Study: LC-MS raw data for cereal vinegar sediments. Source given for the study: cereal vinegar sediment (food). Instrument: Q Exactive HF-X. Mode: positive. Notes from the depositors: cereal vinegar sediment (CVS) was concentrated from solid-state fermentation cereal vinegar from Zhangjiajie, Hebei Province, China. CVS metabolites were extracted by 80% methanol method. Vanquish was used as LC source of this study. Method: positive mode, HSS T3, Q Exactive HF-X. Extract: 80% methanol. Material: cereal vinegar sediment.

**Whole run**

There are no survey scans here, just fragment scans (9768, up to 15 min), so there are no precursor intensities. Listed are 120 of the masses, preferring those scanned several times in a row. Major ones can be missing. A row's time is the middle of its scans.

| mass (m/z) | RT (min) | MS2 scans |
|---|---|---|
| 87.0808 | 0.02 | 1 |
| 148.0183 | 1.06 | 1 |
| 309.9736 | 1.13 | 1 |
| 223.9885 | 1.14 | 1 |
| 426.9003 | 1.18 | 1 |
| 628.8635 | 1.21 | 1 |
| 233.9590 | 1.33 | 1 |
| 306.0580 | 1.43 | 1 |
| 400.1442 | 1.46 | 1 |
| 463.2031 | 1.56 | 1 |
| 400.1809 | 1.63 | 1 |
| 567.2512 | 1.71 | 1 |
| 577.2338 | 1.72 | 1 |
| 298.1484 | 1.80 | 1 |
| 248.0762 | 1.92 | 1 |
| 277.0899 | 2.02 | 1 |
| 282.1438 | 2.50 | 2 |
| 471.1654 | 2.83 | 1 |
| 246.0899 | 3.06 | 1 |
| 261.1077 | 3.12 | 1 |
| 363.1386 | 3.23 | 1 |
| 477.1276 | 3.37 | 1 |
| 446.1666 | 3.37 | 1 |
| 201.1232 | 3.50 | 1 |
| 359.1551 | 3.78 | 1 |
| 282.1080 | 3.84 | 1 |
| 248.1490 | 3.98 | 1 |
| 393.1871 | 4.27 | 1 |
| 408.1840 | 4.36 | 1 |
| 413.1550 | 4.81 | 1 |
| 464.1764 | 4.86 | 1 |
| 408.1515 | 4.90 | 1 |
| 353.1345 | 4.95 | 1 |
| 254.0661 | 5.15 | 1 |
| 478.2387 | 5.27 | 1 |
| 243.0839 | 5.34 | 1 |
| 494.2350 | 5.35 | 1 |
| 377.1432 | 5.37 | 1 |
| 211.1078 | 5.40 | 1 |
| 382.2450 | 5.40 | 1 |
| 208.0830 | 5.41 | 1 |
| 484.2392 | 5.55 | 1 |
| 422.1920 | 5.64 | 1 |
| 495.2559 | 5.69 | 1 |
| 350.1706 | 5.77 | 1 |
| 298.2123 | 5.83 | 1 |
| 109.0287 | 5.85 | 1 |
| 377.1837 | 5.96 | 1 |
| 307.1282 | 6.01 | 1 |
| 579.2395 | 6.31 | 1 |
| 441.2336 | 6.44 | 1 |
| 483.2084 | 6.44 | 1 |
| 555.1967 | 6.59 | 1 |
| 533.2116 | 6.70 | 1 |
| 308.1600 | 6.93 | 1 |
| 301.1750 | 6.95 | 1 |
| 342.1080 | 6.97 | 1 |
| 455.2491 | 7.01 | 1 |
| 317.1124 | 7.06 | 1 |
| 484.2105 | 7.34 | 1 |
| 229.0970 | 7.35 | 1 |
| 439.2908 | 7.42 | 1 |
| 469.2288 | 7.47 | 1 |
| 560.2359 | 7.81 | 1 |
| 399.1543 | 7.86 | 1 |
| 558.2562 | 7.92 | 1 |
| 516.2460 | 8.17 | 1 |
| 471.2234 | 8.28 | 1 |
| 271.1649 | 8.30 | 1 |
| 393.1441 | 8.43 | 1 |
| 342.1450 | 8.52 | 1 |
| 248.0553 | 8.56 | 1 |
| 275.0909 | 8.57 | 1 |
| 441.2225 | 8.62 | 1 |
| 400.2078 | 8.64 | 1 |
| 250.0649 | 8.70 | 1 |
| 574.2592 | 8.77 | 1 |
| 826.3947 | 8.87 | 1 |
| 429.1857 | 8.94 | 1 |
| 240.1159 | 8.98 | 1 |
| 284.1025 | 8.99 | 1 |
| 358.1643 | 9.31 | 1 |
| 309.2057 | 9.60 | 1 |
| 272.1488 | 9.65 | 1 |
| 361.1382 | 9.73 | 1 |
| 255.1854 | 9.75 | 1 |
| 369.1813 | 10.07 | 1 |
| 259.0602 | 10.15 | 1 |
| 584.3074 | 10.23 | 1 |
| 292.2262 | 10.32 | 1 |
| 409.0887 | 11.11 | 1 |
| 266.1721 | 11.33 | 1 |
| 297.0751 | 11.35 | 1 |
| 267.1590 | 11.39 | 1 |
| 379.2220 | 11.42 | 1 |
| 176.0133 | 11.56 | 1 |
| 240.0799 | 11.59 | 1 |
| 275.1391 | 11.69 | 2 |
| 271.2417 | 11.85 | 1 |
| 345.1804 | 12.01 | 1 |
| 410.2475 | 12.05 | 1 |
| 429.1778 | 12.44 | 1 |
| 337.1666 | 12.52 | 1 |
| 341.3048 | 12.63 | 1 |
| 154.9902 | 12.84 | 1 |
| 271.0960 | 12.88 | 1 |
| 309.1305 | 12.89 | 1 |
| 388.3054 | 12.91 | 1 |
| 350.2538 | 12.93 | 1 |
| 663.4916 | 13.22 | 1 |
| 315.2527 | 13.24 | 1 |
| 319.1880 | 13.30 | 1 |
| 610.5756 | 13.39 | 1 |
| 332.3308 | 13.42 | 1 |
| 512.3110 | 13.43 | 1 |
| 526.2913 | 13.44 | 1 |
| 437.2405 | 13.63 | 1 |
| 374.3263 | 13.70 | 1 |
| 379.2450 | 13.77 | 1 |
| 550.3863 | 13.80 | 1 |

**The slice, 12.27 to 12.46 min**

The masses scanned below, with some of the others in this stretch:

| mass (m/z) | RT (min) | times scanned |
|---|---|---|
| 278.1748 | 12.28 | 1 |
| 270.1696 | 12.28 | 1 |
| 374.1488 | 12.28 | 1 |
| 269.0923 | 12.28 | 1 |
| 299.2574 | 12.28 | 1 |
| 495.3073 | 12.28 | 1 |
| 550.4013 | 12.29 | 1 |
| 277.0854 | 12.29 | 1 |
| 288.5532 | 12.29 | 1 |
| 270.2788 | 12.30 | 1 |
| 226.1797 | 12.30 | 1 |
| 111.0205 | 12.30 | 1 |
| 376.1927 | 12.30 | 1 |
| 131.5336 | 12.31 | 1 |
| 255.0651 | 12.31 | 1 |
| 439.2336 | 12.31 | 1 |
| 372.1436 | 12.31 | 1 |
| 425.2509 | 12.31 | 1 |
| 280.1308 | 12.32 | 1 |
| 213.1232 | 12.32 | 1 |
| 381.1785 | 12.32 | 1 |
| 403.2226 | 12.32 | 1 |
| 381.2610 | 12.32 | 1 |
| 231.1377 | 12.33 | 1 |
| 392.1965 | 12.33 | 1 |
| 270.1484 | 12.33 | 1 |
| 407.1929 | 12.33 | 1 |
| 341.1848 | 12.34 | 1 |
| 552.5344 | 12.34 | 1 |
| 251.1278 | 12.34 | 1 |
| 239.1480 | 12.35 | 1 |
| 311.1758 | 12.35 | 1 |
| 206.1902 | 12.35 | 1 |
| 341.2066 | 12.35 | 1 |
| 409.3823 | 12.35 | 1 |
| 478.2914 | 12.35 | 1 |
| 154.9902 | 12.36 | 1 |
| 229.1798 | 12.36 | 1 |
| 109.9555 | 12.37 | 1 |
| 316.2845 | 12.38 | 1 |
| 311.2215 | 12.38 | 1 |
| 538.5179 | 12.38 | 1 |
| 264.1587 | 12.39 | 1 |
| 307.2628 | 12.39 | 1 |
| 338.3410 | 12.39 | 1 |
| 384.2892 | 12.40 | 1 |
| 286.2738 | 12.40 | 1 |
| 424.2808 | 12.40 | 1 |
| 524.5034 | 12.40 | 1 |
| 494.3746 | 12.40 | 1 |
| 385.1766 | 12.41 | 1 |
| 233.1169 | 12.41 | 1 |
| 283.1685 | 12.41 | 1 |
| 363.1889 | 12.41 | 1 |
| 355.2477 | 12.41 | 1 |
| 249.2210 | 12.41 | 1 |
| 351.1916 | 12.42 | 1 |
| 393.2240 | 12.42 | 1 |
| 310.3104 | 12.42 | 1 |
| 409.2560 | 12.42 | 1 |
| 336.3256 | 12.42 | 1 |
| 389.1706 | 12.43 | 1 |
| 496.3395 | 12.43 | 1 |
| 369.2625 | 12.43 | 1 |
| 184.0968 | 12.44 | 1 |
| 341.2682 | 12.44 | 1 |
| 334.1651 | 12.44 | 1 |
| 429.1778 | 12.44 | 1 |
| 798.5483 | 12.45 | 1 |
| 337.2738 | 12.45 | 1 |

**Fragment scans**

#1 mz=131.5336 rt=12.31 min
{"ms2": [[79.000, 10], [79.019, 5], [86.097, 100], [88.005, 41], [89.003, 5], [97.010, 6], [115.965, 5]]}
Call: No confident formula. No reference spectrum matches.

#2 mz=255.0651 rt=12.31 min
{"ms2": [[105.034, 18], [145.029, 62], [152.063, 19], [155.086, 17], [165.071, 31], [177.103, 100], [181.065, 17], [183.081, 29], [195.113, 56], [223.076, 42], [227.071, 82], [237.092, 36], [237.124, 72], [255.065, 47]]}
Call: C15H11O4+; most likely C15H10O4 as [M+H]+. No structure assigned.

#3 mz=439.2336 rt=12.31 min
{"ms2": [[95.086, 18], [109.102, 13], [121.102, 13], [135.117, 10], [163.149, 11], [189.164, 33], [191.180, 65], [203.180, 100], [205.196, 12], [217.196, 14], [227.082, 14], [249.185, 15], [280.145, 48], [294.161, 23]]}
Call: Ranked ion formulas (unconfirmed): C24H31N4O4+ 0.61. If right, neutral C24H30N4O4, [M+H]+. If C24H31N4O4+: peaks explained: 294.161 C18H20N3O+, 280.145 C17H18N3O+, 227.082 C13H11N2O2+, 217.196 C16H25+, 205.196 C15H25+, 203.180 C15H23+, 191.180 C14H23+, 189.164 C14H21+, 163.149 C12H19+, 135.117 C10H15+, 121.102 C9H13+, 109.102 C8H13+, 95.086 C7H11+. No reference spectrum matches.

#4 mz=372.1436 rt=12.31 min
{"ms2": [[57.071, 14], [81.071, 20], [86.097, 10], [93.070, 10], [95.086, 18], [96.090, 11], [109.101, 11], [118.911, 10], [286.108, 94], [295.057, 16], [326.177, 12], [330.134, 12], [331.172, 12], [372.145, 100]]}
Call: Mass differences fit C2H2O to 330.134. Ranked ion formulas (unconfirmed): C20H22NO6+ 0.79. If right, neutral C20H21NO6, [M+H]+. If C20H22NO6+: assigned ions: 330.134 C18H20NO5+, 286.108 C16H16NO4+, 109.101 C8H13+, 95.086 C7H11+, 93.070 C7H9+, 86.097 C5H12N+, 81.071 C6H9+, 57.071 C4H9+. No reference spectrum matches.

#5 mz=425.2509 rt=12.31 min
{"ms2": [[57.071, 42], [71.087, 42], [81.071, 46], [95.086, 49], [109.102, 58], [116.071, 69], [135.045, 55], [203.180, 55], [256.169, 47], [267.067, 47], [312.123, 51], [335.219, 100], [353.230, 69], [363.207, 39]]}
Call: By mass alone: 116.071 C5H10NO2+, 109.102 C8H13+, 95.086 C7H11+. No confident formula. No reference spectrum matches.

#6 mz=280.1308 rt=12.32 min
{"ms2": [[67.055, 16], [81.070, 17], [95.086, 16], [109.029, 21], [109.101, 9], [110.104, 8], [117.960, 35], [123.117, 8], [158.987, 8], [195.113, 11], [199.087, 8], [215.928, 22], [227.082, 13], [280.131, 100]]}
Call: The ion is C16H19NNaO2+. Another ion of the same compound would help confirm this.

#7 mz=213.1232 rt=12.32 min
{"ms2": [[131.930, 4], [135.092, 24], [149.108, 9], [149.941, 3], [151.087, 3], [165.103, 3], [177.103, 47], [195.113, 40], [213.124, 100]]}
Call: C10H17N2O3+; most likely C10H16N2O3 as [M+H]+. No structure assigned. (p = 0.98).
Peak assignments:
  213.124: C10H17N2O3+ precursor
  195.113: C10H15N2O2+ (loss of H2O)
  177.103: C10H13N2O+ (loss of 2 H2O)
  165.103: C9H13N2O+ (loss of CH4O2)
  151.087: C8H11N2O+ (loss of C2H6O2)
  149.108: C9H13N2+ (loss of CH2O2 + H2O)
  135.092: C8H11N2+ (loss of C2H6O3)
Possible structures for C10H16N2O3 [M+H]+ (probability):
  0.08 Cc1cnc(C)c(CC(O)C(O)CO)n1 (in silico)
  0.07 4-(5,6-dimethylpyrazin-2-yl)butane-1,2,3-triol, Cc1ncc(CC(O)C(O)CO)nc1C
  0.04 Cc1cnc(CC(O)C(O)CO)c(C)n1 (in silico)
  0.81 not listed

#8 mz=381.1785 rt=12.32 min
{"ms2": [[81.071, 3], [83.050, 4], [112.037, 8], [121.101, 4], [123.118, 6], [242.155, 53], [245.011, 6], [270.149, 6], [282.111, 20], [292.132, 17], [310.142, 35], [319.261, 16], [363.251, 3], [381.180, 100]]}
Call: By mass alone: 123.118 C9H15+, 121.101 C9H13+, 83.050 C5H7O+, 81.071 C6H9+. Ranked ion formulas (unconfirmed): C20H26N2NaO4+ 0.09. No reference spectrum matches.

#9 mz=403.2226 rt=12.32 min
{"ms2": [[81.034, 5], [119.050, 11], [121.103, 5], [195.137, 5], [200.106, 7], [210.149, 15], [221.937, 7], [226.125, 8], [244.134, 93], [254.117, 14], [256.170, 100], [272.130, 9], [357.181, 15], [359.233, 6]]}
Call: Tentative composition C22H31N2O5+. Another ion of the same compound would help confirm this. (p = 0.57).
Peak assignments:
  357.181: C20H25N2O4+ (loss of C2H6O)
  272.130: C16H18NO3+
  256.170: C17H22NO+
  244.134: C15H18NO2+
  210.149: C12H20NO2+
  121.103: C9H13+
  119.050: C8H7O+
  81.034: C5H5O+

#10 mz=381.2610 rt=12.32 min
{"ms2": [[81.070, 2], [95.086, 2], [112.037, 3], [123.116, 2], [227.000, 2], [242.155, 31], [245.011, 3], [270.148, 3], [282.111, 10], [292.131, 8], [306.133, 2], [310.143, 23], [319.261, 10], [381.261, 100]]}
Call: The ion is C20H38NaO5+. Another ion of the same compound would help confirm this.

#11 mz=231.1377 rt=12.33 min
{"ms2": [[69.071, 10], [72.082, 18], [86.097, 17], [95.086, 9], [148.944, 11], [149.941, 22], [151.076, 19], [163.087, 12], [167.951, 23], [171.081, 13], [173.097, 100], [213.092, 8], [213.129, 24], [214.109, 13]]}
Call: Mass differences fit H2O to 213.129. By mass alone: 151.076 C9H11O2+, 95.086 C7H11+, 86.097 C5H12N+, 72.082 C4H10N+. No confident formula. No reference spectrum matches.

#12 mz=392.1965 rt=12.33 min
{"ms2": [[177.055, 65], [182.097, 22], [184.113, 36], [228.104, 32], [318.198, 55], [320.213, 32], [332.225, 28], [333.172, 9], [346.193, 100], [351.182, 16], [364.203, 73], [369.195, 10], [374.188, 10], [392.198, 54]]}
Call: The ion is C23H26N3O3+. (p = 0.99).
Peak assignments:
  392.198: C23H26N3O3+ precursor
  374.188: C23H24N3O2+ (loss of H2O)
  364.203: C22H26N3O2+ (loss of CO)
  346.193: C22H24N3O+ (loss of CH2O2)
  320.213: C21H26N3+ (loss of C2O3)
  318.198: C21H24N3+ (loss of C2H2O3)
  228.104: C14H14NO2+
  184.113: C13H14N+
  182.097: C13H12N+
  177.055: C10H9O3+

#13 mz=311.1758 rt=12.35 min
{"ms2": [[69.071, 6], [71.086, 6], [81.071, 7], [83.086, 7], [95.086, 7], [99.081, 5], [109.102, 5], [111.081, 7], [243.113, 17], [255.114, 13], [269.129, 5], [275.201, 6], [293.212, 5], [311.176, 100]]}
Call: Mass differences fit HCl to 275.201, C4H8 to 255.114, C5H8 to 243.113. By mass alone: 111.081 C7H11O+, 109.102 C8H13+, 99.081 C6H11O+, 95.086 C7H11+, 83.086 C6H11+, 71.086 C5H11+, 69.071 C5H9+. No confident formula. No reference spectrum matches.

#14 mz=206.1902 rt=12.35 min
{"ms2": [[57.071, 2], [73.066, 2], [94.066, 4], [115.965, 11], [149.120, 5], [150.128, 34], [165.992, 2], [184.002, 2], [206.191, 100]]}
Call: C14H24N+; most likely C14H23N as [M+H]+. No structure assigned. (p = 0.81).
Peak assignments:
  206.191: C14H24N+ precursor
  150.128: C10H16N+ (loss of C4H8)
  149.120: C10H15N+•
  94.066: C6H8N+
  57.071: C4H9+
Possible structures for C14H23N [M+H]+ (probability):
  0.14 N,N-dibutylaniline, CCCCN(CCCC)c1ccccc1
  0.86 not listed

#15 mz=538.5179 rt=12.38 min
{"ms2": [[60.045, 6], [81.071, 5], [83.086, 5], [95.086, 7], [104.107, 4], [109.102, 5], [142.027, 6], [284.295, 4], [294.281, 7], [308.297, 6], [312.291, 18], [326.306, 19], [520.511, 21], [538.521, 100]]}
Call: The ion is C34H68NO3+. (p = 1.00).
Peak assignments:
  538.521: C34H68NO3+ precursor
  520.511: C34H66NO2+ (loss of H2O)
  326.306: C20H40NO2+
  312.291: C19H38NO2+
  294.281: C19H36NO+
  284.295: C18H38NO+
  109.102: C8H13+
  104.107: C5H14NO+
  95.086: C7H11+
  83.086: C6H11+
  81.071: C6H9+
  60.045: C2H6NO+

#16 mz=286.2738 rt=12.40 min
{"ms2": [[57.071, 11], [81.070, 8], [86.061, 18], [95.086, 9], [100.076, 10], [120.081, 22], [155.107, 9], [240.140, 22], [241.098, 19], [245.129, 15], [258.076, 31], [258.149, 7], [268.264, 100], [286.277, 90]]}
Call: Mass differences fit H2O to 268.264. By mass alone: 100.076 C5H10NO+, 81.070 C6H9+, 57.071 C4H9+. No confident formula. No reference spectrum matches.

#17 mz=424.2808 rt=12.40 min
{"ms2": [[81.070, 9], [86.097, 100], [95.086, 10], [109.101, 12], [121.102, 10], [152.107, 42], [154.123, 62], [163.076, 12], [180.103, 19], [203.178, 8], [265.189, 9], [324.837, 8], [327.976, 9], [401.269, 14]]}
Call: By mass alone: 154.123 C9H16NO+, 152.107 C9H14NO+, 121.102 C9H13+, 109.101 C8H13+, 95.086 C7H11+, 86.097 C5H12N+, 81.070 C6H9+. Ranked ion formulas (unconfirmed): C22H38N3O5+ 0.35; C20H43NO6P+ 0.09. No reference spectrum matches.

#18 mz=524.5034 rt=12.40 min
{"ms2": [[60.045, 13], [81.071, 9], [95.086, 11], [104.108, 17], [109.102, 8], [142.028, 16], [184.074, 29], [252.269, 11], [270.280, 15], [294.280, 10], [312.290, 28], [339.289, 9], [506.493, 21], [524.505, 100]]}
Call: By mass alone: 109.102 C8H13+, 104.108 C5H14NO+, 95.086 C7H11+, 81.071 C6H9+. No confident formula. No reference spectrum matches.

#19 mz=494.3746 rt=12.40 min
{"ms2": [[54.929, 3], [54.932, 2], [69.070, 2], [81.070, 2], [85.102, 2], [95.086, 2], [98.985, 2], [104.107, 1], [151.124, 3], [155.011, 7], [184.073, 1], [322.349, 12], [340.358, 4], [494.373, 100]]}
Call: By mass alone: 151.124 C9H15N2+, 104.107 C5H14NO+, 95.086 C7H11+, 85.102 C6H13+, 81.070 C6H9+, 69.070 C5H9+. No confident formula. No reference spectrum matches.

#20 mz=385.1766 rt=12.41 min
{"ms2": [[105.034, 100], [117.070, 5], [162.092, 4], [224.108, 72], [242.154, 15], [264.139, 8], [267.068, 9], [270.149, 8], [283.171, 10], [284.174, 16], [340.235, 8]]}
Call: Ranked ion formulas (unconfirmed): C21H25N2O5+ 0.41. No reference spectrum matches.

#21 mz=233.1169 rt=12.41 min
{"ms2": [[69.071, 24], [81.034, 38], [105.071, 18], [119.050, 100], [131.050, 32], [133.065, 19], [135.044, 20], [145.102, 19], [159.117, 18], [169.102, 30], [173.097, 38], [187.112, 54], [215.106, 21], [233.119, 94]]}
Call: The ion is C14H17O3+. (p = 1.00).
Peak assignments:
  233.119: C14H17O3+ precursor
  187.112: C13H15O+ (loss of CH2O2)
  173.097: C12H13O+ (loss of C2H4O2)
  169.102: C13H13+ (loss of CH2O2 + H2O)
  159.117: C12H15+ (loss of C2H2O3)
  145.102: C11H13+ (loss of C3H4O3)
  135.044: C8H7O2+ (loss of C6H10O)
  133.065: C9H9O+
  131.050: C9H7O+
  119.050: C8H7O+
  105.071: C8H9+
  81.034: C5H5O+
  69.071: C5H9+

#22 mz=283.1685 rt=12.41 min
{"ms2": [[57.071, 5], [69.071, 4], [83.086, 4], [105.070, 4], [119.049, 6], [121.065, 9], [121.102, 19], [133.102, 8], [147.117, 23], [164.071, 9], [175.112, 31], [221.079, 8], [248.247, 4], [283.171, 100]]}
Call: The ion is C19H23O2+. (p = 1.00).
Peak assignments:
  283.171: C19H23O2+ precursor
  175.112: C12H15O+
  147.117: C11H15+
  133.102: C10H13+
  121.102: C9H13+
  121.065: C8H9O+
  119.049: C8H7O+
  105.070: C8H9+
  83.086: C6H11+
  69.071: C5H9+
  57.071: C4H9+

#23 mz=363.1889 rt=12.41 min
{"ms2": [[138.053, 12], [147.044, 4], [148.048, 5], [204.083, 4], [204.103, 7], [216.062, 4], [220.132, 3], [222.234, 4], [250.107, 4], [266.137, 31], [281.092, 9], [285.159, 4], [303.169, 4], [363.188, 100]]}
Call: Mass differences fit C2H4O2 to 303.169. No confident formula. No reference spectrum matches.

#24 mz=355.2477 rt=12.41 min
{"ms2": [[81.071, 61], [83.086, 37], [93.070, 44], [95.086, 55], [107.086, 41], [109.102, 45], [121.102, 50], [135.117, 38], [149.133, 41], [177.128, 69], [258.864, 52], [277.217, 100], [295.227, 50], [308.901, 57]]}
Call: C20H35O5+; most likely C20H34O5 as [M+H]+. No structure assigned. (p = 0.76).
Peak assignments:
  295.227: C18H31O3+ (loss of C2H4O2)
  277.217: C18H29O2+ (loss of C2H6O3)
  177.128: C12H17O+
  149.133: C11H17+
  135.117: C10H15+
  121.102: C9H13+
  109.102: C8H13+
  107.086: C8H11+
  95.086: C7H11+
  93.070: C7H9+
  83.086: C6H11+
  81.071: C6H9+

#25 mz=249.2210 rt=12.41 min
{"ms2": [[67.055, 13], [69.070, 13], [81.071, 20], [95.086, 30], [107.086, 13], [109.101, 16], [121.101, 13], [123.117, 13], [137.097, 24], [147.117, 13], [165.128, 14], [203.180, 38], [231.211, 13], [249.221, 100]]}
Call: The ion is C17H29O+. (p = 1.00).
Peak assignments:
  249.221: C17H29O+ precursor
  203.180: C15H23+ (loss of C2H6O)
  165.128: C11H17O+ (loss of C6H12)
  147.117: C11H15+
  137.097: C9H13O+
  123.117: C9H15+
  121.101: C9H13+
  109.101: C8H13+
  107.086: C8H11+
  95.086: C7H11+
  81.071: C6H9+
  69.070: C5H9+
  67.055: C5H7+

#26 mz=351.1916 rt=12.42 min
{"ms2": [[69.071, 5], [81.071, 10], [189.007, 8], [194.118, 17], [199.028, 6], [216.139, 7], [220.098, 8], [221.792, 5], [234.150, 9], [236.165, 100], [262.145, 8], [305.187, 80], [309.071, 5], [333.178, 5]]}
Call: C18H27N2O5+; most likely C18H26N2O5 as [M+H]+. No structure assigned. (p = 0.93). Class: Carboxylic acids and derivatives.
Peak assignments:
  305.187: C17H25N2O3+ (loss of CH2O2)
  262.145: C15H20NO3+ (loss of C3H7NO2)
  236.165: C14H22NO2+
  234.150: C14H20NO2+
  220.098: C12H14NO3+
  216.139: C14H18NO+
  194.118: C11H16NO2+
  81.071: C6H9+
  69.071: C5H9+
Possible structures for C18H26N2O5 [M+H]+ (probability):
  0.38 disofenin, CC(C)c1cccc(C(C)C)c1NC(=O)CN(CC(=O)O)CC(=O)O
  0.62 not listed

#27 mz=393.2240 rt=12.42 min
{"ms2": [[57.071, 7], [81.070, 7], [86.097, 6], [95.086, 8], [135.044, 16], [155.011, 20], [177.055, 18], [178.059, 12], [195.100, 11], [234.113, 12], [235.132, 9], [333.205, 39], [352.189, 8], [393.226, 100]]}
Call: Mass differences fit C2H4O2 to 333.205. By mass alone: 95.086 C7H11+, 86.097 C5H12N+, 81.070 C6H9+. No confident formula. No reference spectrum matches.

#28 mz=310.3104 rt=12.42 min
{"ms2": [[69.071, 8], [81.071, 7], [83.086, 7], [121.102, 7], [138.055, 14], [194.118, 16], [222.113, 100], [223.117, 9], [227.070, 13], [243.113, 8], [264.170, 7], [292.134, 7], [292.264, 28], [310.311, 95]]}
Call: Tentative composition C20H40NO+. This spectrum alone may not be enough to confirm it. Much of the strong signal is not assigned to this ion.

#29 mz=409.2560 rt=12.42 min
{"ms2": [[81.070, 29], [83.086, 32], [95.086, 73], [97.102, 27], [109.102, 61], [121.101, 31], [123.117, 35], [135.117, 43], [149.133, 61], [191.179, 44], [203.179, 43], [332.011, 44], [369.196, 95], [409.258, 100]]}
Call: Tentative composition C21H38NaO6+. Another ion of the same compound would help confirm this. (p = 0.56).
Peak assignments:
  409.258: C21H38NaO6+ precursor
  203.179: C15H23+
  191.179: C14H23+
  149.133: C11H17+
  135.117: C10H15+
  123.117: C9H15+
  121.101: C9H13+
  109.102: C8H13+
  97.102: C7H13+
  95.086: C7H11+
  83.086: C6H11+
  81.070: C6H9+

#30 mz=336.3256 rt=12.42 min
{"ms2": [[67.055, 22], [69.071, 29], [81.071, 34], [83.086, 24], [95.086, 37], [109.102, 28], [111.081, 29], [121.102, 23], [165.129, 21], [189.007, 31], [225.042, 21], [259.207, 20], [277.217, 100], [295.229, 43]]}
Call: By mass alone: 121.102 C9H13+, 111.081 C7H11O+, 109.102 C8H13+, 95.086 C7H11+, 81.071 C6H9+, 67.055 C5H7+. No confident formula. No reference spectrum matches.

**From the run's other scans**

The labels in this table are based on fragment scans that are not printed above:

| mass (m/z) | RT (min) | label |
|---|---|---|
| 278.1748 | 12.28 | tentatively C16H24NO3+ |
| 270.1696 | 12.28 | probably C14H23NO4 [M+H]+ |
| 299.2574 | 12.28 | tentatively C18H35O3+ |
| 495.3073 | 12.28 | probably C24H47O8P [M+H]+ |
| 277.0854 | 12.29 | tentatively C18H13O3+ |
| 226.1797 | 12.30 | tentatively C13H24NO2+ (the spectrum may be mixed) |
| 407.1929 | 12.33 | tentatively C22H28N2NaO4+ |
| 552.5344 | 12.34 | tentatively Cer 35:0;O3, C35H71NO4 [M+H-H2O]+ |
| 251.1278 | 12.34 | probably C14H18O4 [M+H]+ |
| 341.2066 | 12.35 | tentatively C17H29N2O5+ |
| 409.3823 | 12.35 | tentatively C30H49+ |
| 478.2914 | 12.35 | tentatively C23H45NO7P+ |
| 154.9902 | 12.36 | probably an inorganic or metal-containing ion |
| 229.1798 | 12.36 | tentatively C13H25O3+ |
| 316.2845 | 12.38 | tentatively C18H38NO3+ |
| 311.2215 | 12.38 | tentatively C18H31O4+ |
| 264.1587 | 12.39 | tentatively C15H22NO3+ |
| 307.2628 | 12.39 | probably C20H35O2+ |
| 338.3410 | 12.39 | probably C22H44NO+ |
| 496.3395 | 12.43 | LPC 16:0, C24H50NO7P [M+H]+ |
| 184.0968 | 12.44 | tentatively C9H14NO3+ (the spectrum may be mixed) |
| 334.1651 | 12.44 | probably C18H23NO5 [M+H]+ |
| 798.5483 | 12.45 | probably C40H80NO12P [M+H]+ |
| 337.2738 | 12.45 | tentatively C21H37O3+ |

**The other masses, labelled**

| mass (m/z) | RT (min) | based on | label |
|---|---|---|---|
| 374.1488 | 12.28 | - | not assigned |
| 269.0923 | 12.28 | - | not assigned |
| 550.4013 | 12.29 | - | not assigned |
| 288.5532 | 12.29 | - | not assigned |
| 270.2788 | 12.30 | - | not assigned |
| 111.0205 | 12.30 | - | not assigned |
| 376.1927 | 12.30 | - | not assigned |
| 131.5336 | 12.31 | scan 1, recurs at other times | not assigned (perhaps background, or a peak's tail) |
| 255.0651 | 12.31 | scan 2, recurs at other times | probably C15H10O4 [M+H]+ (perhaps background, or a peak's tail) |
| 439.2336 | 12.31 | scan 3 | not assigned |
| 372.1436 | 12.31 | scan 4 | not assigned |
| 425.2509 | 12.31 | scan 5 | not assigned |
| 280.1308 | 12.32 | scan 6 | probably C16H19NNaO2+ |
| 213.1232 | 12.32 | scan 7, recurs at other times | probably C10H16N2O3 [M+H]+ (perhaps background, or a peak's tail) |
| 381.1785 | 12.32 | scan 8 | not assigned |
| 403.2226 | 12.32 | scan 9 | tentatively C22H31N2O5+ |
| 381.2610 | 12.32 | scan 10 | probably C20H38NaO5+ |
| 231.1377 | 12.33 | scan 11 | not assigned |
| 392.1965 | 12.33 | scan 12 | C23H26N3O3+ |
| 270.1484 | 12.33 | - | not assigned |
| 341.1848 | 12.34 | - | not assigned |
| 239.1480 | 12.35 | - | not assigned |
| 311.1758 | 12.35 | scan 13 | not assigned |
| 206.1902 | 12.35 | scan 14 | probably C14H23N [M+H]+ |
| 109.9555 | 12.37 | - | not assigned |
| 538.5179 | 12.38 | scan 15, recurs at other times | C34H68NO3+ (perhaps background, or a peak's tail) |
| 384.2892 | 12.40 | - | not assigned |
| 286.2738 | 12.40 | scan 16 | not assigned |
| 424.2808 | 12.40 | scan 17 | not assigned |
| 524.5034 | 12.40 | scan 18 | not assigned |
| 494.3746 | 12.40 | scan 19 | not assigned |
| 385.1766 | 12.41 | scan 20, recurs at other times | not assigned (perhaps background, or a peak's tail) |
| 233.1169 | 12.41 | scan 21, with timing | probably [M+H-H2O]+ of the molecule that gives 251.1278 (C14H18O4) |
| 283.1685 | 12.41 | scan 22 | C19H23O2+ |
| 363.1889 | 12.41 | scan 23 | not assigned |
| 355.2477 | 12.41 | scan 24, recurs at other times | probably C20H34O5 [M+H]+ (perhaps background, or a peak's tail) |
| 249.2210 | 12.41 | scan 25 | C17H29O+ |
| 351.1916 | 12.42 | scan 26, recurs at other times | probably C18H26N2O5 [M+H]+ (perhaps background, or a peak's tail) |
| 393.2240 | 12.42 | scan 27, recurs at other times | not assigned (perhaps background, or a peak's tail) |
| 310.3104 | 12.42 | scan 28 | tentatively C20H40NO+ (the spectrum may be mixed) |
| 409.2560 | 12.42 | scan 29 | tentatively C21H38NaO6+ |
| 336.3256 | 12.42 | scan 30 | not assigned |
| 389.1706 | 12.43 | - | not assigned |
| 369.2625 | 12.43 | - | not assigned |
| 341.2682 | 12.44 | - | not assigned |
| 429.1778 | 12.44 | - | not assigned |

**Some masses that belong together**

- At 12.34 min, 2 masses probably come from one molecule, C14H18O4: 251.1278 [M+H]+ and 233.1169 [M+H-H2O]+.